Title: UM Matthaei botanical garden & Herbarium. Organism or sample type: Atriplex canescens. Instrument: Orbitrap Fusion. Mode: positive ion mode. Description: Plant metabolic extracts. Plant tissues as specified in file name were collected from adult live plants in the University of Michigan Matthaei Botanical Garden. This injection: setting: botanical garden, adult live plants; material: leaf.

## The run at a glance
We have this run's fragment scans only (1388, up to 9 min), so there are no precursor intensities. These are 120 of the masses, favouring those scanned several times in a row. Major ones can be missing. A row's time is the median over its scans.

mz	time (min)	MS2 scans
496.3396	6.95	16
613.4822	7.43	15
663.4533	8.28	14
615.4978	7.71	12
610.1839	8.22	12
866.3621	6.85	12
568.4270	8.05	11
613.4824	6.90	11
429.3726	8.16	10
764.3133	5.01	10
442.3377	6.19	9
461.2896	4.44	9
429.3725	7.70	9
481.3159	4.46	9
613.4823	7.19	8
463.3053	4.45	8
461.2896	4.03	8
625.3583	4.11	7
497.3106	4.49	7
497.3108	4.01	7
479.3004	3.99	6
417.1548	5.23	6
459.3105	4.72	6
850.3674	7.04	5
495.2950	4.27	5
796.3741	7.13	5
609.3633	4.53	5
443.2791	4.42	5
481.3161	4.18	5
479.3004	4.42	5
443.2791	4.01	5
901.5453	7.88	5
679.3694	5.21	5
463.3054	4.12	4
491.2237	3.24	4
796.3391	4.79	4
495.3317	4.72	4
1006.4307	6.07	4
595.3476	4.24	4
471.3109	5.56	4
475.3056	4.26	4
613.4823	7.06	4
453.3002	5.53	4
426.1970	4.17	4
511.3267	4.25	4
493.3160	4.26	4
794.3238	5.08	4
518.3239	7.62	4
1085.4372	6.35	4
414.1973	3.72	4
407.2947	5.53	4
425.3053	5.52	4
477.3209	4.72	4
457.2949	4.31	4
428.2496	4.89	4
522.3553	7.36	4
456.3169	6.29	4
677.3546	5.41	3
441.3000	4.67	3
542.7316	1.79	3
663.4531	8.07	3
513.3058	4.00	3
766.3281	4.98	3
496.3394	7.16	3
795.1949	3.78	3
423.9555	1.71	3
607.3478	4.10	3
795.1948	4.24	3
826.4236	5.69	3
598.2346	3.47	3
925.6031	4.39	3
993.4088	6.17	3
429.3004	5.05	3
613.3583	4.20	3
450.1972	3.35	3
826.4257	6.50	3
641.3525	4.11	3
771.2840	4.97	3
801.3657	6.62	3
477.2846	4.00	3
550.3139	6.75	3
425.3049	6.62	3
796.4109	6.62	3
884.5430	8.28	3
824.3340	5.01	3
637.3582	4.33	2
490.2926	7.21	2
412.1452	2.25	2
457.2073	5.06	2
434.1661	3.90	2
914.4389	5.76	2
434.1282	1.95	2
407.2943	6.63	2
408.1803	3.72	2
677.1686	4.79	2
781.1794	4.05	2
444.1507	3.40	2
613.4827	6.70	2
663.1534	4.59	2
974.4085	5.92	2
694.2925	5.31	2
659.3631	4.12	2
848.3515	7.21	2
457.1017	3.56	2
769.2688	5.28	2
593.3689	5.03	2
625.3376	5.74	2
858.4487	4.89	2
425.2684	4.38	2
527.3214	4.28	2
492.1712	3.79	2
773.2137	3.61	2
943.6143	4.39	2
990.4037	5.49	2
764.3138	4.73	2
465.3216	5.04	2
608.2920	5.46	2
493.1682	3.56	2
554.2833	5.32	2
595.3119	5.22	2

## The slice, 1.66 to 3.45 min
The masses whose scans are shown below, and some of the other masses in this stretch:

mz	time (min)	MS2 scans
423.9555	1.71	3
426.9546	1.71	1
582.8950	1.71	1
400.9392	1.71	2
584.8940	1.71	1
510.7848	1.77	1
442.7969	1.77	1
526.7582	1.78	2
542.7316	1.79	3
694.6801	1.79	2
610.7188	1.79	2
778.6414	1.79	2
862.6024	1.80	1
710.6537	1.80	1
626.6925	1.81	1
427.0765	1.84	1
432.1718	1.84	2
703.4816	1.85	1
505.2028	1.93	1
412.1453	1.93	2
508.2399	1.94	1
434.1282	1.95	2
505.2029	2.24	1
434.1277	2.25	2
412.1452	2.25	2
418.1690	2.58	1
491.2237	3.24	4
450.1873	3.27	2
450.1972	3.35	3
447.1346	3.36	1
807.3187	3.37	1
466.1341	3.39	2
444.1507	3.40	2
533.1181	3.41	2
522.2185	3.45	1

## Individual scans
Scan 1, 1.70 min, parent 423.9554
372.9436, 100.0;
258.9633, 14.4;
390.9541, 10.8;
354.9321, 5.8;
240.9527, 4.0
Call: Reads as inorganic or metal-containing ion.

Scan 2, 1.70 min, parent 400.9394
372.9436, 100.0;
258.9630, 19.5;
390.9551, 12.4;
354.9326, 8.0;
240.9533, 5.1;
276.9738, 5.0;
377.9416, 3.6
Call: Reads as inorganic or metal-containing ion.

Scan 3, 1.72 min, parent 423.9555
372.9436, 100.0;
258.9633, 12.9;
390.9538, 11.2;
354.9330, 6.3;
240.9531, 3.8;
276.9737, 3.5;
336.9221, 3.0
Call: Reads as inorganic or metal-containing ion.

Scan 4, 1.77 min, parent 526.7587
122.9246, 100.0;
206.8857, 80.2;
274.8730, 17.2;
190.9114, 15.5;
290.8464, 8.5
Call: Reads as inorganic or metal-containing ion.

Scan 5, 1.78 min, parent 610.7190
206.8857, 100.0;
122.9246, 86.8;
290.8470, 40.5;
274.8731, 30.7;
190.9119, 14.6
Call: Reads as inorganic or metal-containing ion.

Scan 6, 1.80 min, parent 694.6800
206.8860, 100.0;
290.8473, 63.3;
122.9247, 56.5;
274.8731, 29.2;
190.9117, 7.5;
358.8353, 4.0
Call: Reads as inorganic or metal-containing ion.

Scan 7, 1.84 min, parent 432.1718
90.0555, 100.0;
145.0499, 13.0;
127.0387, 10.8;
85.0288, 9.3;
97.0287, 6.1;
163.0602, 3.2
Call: Tentative formulas, best first: C15H30NO13+, score 0.80. Under C15H30NO13+: fragments: 145.0499 C6H9O4+, 127.0387 C6H7O3+, 97.0287 C5H5O2+, 85.0288 C4H5O2+. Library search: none.

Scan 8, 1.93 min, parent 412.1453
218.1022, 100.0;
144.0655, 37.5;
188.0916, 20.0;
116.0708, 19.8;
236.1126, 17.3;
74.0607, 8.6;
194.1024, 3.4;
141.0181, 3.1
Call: Tentative composition C15H26NO12+.
Fragment ions:
- 236.1126 C9H18NO6+ (loss of C6H8O6)
- 218.1022 C9H16NO5+ (loss of C6H10O7)
- 188.0916 C8H14NO4+
- 144.0655 C6H10NO3+
- 116.0708 C5H10NO2+
- 74.0607 C3H8NO+

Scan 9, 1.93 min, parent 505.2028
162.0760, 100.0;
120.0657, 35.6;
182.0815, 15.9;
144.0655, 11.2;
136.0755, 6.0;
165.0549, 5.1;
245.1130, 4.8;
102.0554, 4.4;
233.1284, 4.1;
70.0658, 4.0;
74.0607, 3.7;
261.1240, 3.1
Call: Tentative composition C21H33N2O12+.
Fragment ions:
- 245.1130 C10H17N2O5+
- 233.1284 C13H17N2O2+
- 182.0815 C9H12NO3+
- 165.0549 C9H9O3+
- 162.0760 C6H12NO4+
- 144.0655 C6H10NO3+
- 136.0755 C8H10NO+
- 120.0657 C4H10NO3+
- 102.0554 C4H8NO2+
- 70.0658 C4H8N+

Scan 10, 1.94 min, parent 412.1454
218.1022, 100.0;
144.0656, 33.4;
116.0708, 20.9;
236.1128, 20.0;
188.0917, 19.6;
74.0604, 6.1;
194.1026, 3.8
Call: Tentative composition C15H26NO12+.
Fragment ions:
- 236.1128 C9H18NO6+ (loss of C6H8O6)
- 218.1022 C9H16NO5+ (loss of C6H10O7)
- 188.0917 C8H14NO4+
- 144.0656 C6H10NO3+
- 116.0708 C5H10NO2+
- 74.0604 C3H8NO+

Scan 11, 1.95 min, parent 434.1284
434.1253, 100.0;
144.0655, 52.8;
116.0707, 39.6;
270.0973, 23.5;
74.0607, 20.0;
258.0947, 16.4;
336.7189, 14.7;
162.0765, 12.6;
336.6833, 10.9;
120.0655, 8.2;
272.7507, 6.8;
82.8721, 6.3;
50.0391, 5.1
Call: Tentative composition C15H25NNaO12+. This ion alone may not settle the call.
Fragment ions:
- 434.1253 precursor
- 270.0973 C12H16NO6+
- 258.0947 C9H17NNaO6+ (loss of C6H8O6)
- 162.0765 C6H12NO4+
- 144.0655 C6H10NO3+
- 120.0655 C4H10NO3+
- 116.0707 C5H10NO2+
- 74.0607 C3H8NO+

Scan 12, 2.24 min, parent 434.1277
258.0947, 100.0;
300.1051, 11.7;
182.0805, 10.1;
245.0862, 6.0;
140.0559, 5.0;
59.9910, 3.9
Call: Neutral losses: C6H8O6 to 258.0947. Tentative formulas, best first: C21H24NO7S+, score 0.41; C17H24NO12+, score 0.20; C15H25NNaO12+, score 0.18. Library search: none.

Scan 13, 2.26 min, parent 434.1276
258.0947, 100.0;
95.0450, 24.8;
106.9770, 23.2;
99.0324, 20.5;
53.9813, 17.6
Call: C15H25NNaO12+; most likely C15H25NO12 as [M+Na]+. No structure assigned. This ion alone may not settle the call.
Fragment ions:
- 258.0947 C9H17NNaO6+ (loss of C6H8O6)

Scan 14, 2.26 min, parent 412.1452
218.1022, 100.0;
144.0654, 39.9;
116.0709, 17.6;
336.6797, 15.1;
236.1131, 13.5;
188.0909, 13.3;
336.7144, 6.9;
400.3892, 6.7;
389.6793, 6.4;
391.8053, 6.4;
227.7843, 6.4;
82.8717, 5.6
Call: Comes out with scan 13, and together they fit one molecule, C15H25NO12, as [M+Na]+ there and [M+H]+ here. So this ion is probably C15H26NO12+.
Fragment ions:
- 236.1131 C9H18NO6+ (loss of C6H8O6)
- 218.1022 C9H16NO5+ (loss of C6H10O7)
- 188.0909 C8H14NO4+
- 144.0654 C6H10NO3+
- 116.0709 C5H10NO2+

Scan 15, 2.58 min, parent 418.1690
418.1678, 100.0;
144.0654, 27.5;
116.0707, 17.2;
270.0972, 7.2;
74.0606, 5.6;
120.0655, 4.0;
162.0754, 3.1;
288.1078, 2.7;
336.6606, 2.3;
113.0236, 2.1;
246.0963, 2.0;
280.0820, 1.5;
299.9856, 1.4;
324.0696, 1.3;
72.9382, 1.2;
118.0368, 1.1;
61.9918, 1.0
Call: Low-mass fragments fit 144.0654 C6H10NO3+, 120.0655 C4H10NO3+, 116.0707 C5H10NO2+, 113.0236 C5H5O3+, 74.0606 C3H8NO+. Formula: undetermined. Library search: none.

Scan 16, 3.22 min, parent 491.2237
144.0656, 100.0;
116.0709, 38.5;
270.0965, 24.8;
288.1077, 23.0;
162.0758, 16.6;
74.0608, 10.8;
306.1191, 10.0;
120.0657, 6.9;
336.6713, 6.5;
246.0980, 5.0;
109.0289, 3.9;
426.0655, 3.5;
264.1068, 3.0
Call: Tentative formulas, best first: C21H35N2O11+, score 0.65. Under C21H35N2O11+: peaks explained: 306.1191 C12H20NO8+, 288.1077 C12H18NO7+, 270.0965 C12H16NO6+, 246.0980 C10H16NO6+, 162.0758 C6H12NO4+, 144.0656 C6H10NO3+, 120.0657 C4H10NO3+, 116.0709 C5H10NO2+, 74.0608 C3H8NO+. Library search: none.

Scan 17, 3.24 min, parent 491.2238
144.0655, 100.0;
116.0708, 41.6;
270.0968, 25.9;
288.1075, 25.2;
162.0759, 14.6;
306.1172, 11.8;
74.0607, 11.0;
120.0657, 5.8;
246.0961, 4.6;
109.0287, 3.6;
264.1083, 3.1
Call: Tentative formulas, best first: C21H35N2O11+, score 0.64. Under C21H35N2O11+: peaks explained: 306.1172 C12H20NO8+, 288.1075 C12H18NO7+, 270.0968 C12H16NO6+, 162.0759 C6H12NO4+, 144.0655 C6H10NO3+, 120.0657 C4H10NO3+, 116.0708 C5H10NO2+, 74.0607 C3H8NO+. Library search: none.

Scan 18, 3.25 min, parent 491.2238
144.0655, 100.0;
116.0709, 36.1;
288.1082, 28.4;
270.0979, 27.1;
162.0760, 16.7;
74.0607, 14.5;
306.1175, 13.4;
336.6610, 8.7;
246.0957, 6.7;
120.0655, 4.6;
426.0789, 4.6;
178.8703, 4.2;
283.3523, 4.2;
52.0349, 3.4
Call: Tentative composition C21H35N2O11+. This ion alone may not settle the call.
Fragment ions:
- 306.1175 C12H20NO8+ (loss of C9H15NO3)
- 288.1082 C12H18NO7+
- 270.0979 C12H16NO6+
- 162.0760 C6H12NO4+
- 144.0655 C6H10NO3+
- 120.0655 C4H10NO3+
- 116.0709 C5H10NO2+
- 74.0607 C3H8NO+

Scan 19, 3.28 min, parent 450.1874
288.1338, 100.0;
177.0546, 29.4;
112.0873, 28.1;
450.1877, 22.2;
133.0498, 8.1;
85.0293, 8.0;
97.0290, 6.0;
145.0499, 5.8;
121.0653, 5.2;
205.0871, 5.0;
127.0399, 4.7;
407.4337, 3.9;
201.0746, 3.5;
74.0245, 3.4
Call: C21H28N3O8+; most likely C21H27N3O8 as [M+H]+. No structure assigned.
Possible structures for C21H27N3O8 [M+H]+ (probability):
- 13% COc1cc(C=CC(=O)NCCc2cncn2C2OC(CO)C(O)C(O)C2O)ccc1O (in silico)
- 4% COc1cc(C=CC(=O)NCCc2cn(C3OC(CO)C(O)C(O)C3O)cn2)ccc1O (in silico)
- 3% COc1cc(C=CC(=O)NCCc2c[nH]cn2)ccc1OC1OC(CO)C(O)C(O)C1O (in silico)
- 80% other
Fragment ions:
- 450.1877 precursor
- 288.1338 C15H18N3O3+ (loss of C6H10O5)
- 205.0871 C12H13O3+
- 177.0546 C10H9O3+
- 145.0499 C6H9O4+
- 133.0498 C5H9O4+
- 127.0399 C6H7O3+
- 121.0653 C8H9O+
- 112.0873 C5H10N3+
- 97.0290 C5H5O2+
- 85.0293 C4H5O2+

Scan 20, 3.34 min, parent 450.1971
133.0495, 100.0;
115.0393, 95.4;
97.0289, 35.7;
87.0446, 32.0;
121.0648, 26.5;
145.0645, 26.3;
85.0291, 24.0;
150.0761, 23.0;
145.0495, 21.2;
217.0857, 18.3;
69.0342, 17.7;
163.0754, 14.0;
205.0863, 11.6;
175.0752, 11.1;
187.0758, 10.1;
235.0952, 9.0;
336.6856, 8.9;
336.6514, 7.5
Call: Ion formula C19H32NO11+; adduct and structure open. Class: Phenols.
Fragment ions:
- 217.0857 C13H13O3+
- 205.0863 C12H13O3+
- 187.0758 C12H11O2+
- 175.0752 C11H11O2+
- 163.0754 C10H11O2+
- 150.0761 C5H12NO4+
- 145.0645 C10H9O+
- 145.0495 C6H9O4+
- 133.0495 C5H9O4+
- 121.0648 C8H9O+
- 115.0393 C5H7O3+
- 97.0289 C5H5O2+
- 87.0446 C4H7O2+
- 85.0291 C4H5O2+
- 69.0342 C4H5O+

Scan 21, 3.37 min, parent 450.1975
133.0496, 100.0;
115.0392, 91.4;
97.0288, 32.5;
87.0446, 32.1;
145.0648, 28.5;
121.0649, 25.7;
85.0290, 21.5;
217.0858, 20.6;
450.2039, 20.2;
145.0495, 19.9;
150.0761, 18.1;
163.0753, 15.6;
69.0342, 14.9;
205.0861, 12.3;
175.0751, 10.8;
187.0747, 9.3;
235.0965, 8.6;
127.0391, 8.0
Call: [M+NH4]+ of C19H28O11: osmanthuside H, OCC1(O)COC(OCC2OC(OCCc3ccc(O)cc3)C(O)C(O)C2O)C1O, or an isomer much like it. Class: Phenols.
Fragment ions:
- 235.0965 C13H15O4+
- 217.0858 C13H13O3+
- 205.0861 C12H13O3+
- 187.0747 C12H11O2+
- 175.0751 C11H11O2+
- 163.0753 C10H11O2+
- 150.0761 C5H12NO4+
- 145.0648 C10H9O+
- 145.0495 C6H9O4+
- 133.0496 C5H9O4+
- 127.0391 C6H7O3+
- 121.0649 C8H9O+
- 115.0392 C5H7O3+
- 97.0288 C5H5O2+
- 87.0446 C4H7O2+
- 85.0290 C4H5O2+
- 69.0342 C4H5O+

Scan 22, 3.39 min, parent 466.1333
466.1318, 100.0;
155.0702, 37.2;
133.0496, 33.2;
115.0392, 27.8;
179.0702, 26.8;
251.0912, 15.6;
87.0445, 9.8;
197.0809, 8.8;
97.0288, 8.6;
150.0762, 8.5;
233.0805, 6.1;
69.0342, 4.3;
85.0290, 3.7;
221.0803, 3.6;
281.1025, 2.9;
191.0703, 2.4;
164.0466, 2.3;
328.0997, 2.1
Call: Tentative formulas, best first: C21H24NO11+, score 0.77. Under C21H24NO11+: peaks explained: 281.1025 C14H17O6+, 251.0912 C13H15O5+, 233.0805 C13H13O4+, 221.0803 C12H13O4+, 197.0809 C10H13O4+, 191.0703 C11H11O3+, 179.0702 C10H11O3+, 155.0702 C8H11O3+, 150.0762 C5H12NO4+, 133.0496 C5H9O4+, 115.0392 C5H7O3+, 97.0288 C5H5O2+, 87.0445 C4H7O2+, 85.0290 C4H5O2+, 69.0342 C4H5O+. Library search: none.

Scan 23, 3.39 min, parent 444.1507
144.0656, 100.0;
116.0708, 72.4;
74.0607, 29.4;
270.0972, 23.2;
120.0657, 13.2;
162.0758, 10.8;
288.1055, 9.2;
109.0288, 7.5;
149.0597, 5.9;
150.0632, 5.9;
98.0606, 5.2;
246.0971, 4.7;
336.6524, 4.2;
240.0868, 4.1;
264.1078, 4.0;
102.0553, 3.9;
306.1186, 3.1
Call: C19H26NO11+; most likely C19H25NO11 as [M+H]+. No structure assigned.
Fragment ions:
- 270.0972 C12H16NO6+ (loss of C7H10O5)
- 246.0971 C10H16NO6+ (loss of C9H10O5)
- 240.0868 C11H14NO5+
- 162.0758 C6H12NO4+
- 149.0597 C9H9O2+
- 144.0656 C6H10NO3+
- 120.0657 C4H10NO3+
- 116.0708 C5H10NO2+
- 109.0288 C6H5O2+
- 98.0606 C5H8NO+
- 74.0607 C3H8NO+

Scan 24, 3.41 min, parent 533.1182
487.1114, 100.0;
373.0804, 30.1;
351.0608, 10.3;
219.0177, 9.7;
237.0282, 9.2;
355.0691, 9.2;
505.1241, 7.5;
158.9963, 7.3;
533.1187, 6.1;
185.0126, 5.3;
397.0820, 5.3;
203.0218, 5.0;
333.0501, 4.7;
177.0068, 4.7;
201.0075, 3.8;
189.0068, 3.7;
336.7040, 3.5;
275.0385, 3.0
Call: Neutral losses: CH2O2 to 487.1114. Tentative formulas, best first: C19H25N4O12S+, score 0.39. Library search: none.

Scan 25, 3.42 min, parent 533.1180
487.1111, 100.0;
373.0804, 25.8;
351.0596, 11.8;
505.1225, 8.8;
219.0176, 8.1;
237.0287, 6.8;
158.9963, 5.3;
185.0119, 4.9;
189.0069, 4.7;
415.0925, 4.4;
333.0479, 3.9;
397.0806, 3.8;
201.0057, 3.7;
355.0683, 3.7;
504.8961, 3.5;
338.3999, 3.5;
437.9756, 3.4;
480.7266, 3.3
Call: Tentative formulas, best first: C19H25N4O12S+, score 0.36. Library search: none.

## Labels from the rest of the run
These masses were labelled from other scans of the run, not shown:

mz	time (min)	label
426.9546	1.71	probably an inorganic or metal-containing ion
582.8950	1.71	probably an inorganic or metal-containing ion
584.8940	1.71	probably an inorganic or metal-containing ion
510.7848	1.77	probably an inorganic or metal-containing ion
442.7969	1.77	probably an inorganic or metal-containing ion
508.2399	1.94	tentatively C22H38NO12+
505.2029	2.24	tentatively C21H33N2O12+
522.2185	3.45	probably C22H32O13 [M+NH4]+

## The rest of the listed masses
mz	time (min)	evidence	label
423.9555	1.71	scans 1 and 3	probably an inorganic or metal-containing ion
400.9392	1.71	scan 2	probably an inorganic or metal-containing ion
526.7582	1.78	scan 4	probably an inorganic or metal-containing ion
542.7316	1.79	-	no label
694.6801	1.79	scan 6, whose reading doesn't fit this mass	no label
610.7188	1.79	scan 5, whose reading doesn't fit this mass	no label
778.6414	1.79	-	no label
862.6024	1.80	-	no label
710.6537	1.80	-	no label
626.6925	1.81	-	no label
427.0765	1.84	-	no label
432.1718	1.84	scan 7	no label
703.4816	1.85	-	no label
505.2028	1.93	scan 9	tentatively C21H33N2O12+
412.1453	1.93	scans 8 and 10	tentatively C15H26NO12+
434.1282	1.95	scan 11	tentatively C15H25NNaO12+
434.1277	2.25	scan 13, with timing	probably [M+Na]+ of the molecule that gives 412.1452 (C15H25NO12)
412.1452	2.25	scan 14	probably C15H25NO12 [M+H]+
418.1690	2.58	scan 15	no label
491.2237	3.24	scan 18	tentatively C21H35N2O11+
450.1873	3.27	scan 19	probably C21H27N3O8 [M+H]+
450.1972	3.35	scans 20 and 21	osmanthuside H or an isomer, C19H28O11 [M+NH4]+
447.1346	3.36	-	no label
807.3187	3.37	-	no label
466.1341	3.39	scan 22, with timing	probably [M+Na]+ of the molecule that gives 444.1507 (C19H25NO11)
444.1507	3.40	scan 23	probably C19H25NO11 [M+H]+
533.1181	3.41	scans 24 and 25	no label

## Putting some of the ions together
- At 2.25 min, 2 masses probably come from one molecule, C15H25NO12: 412.1452 [M+H]+ and 434.1277 [M+Na]+.
- At 3.40 min, 2 masses probably come from one molecule, C19H25NO11: 444.1507 [M+H]+ and 466.1341 [M+Na]+.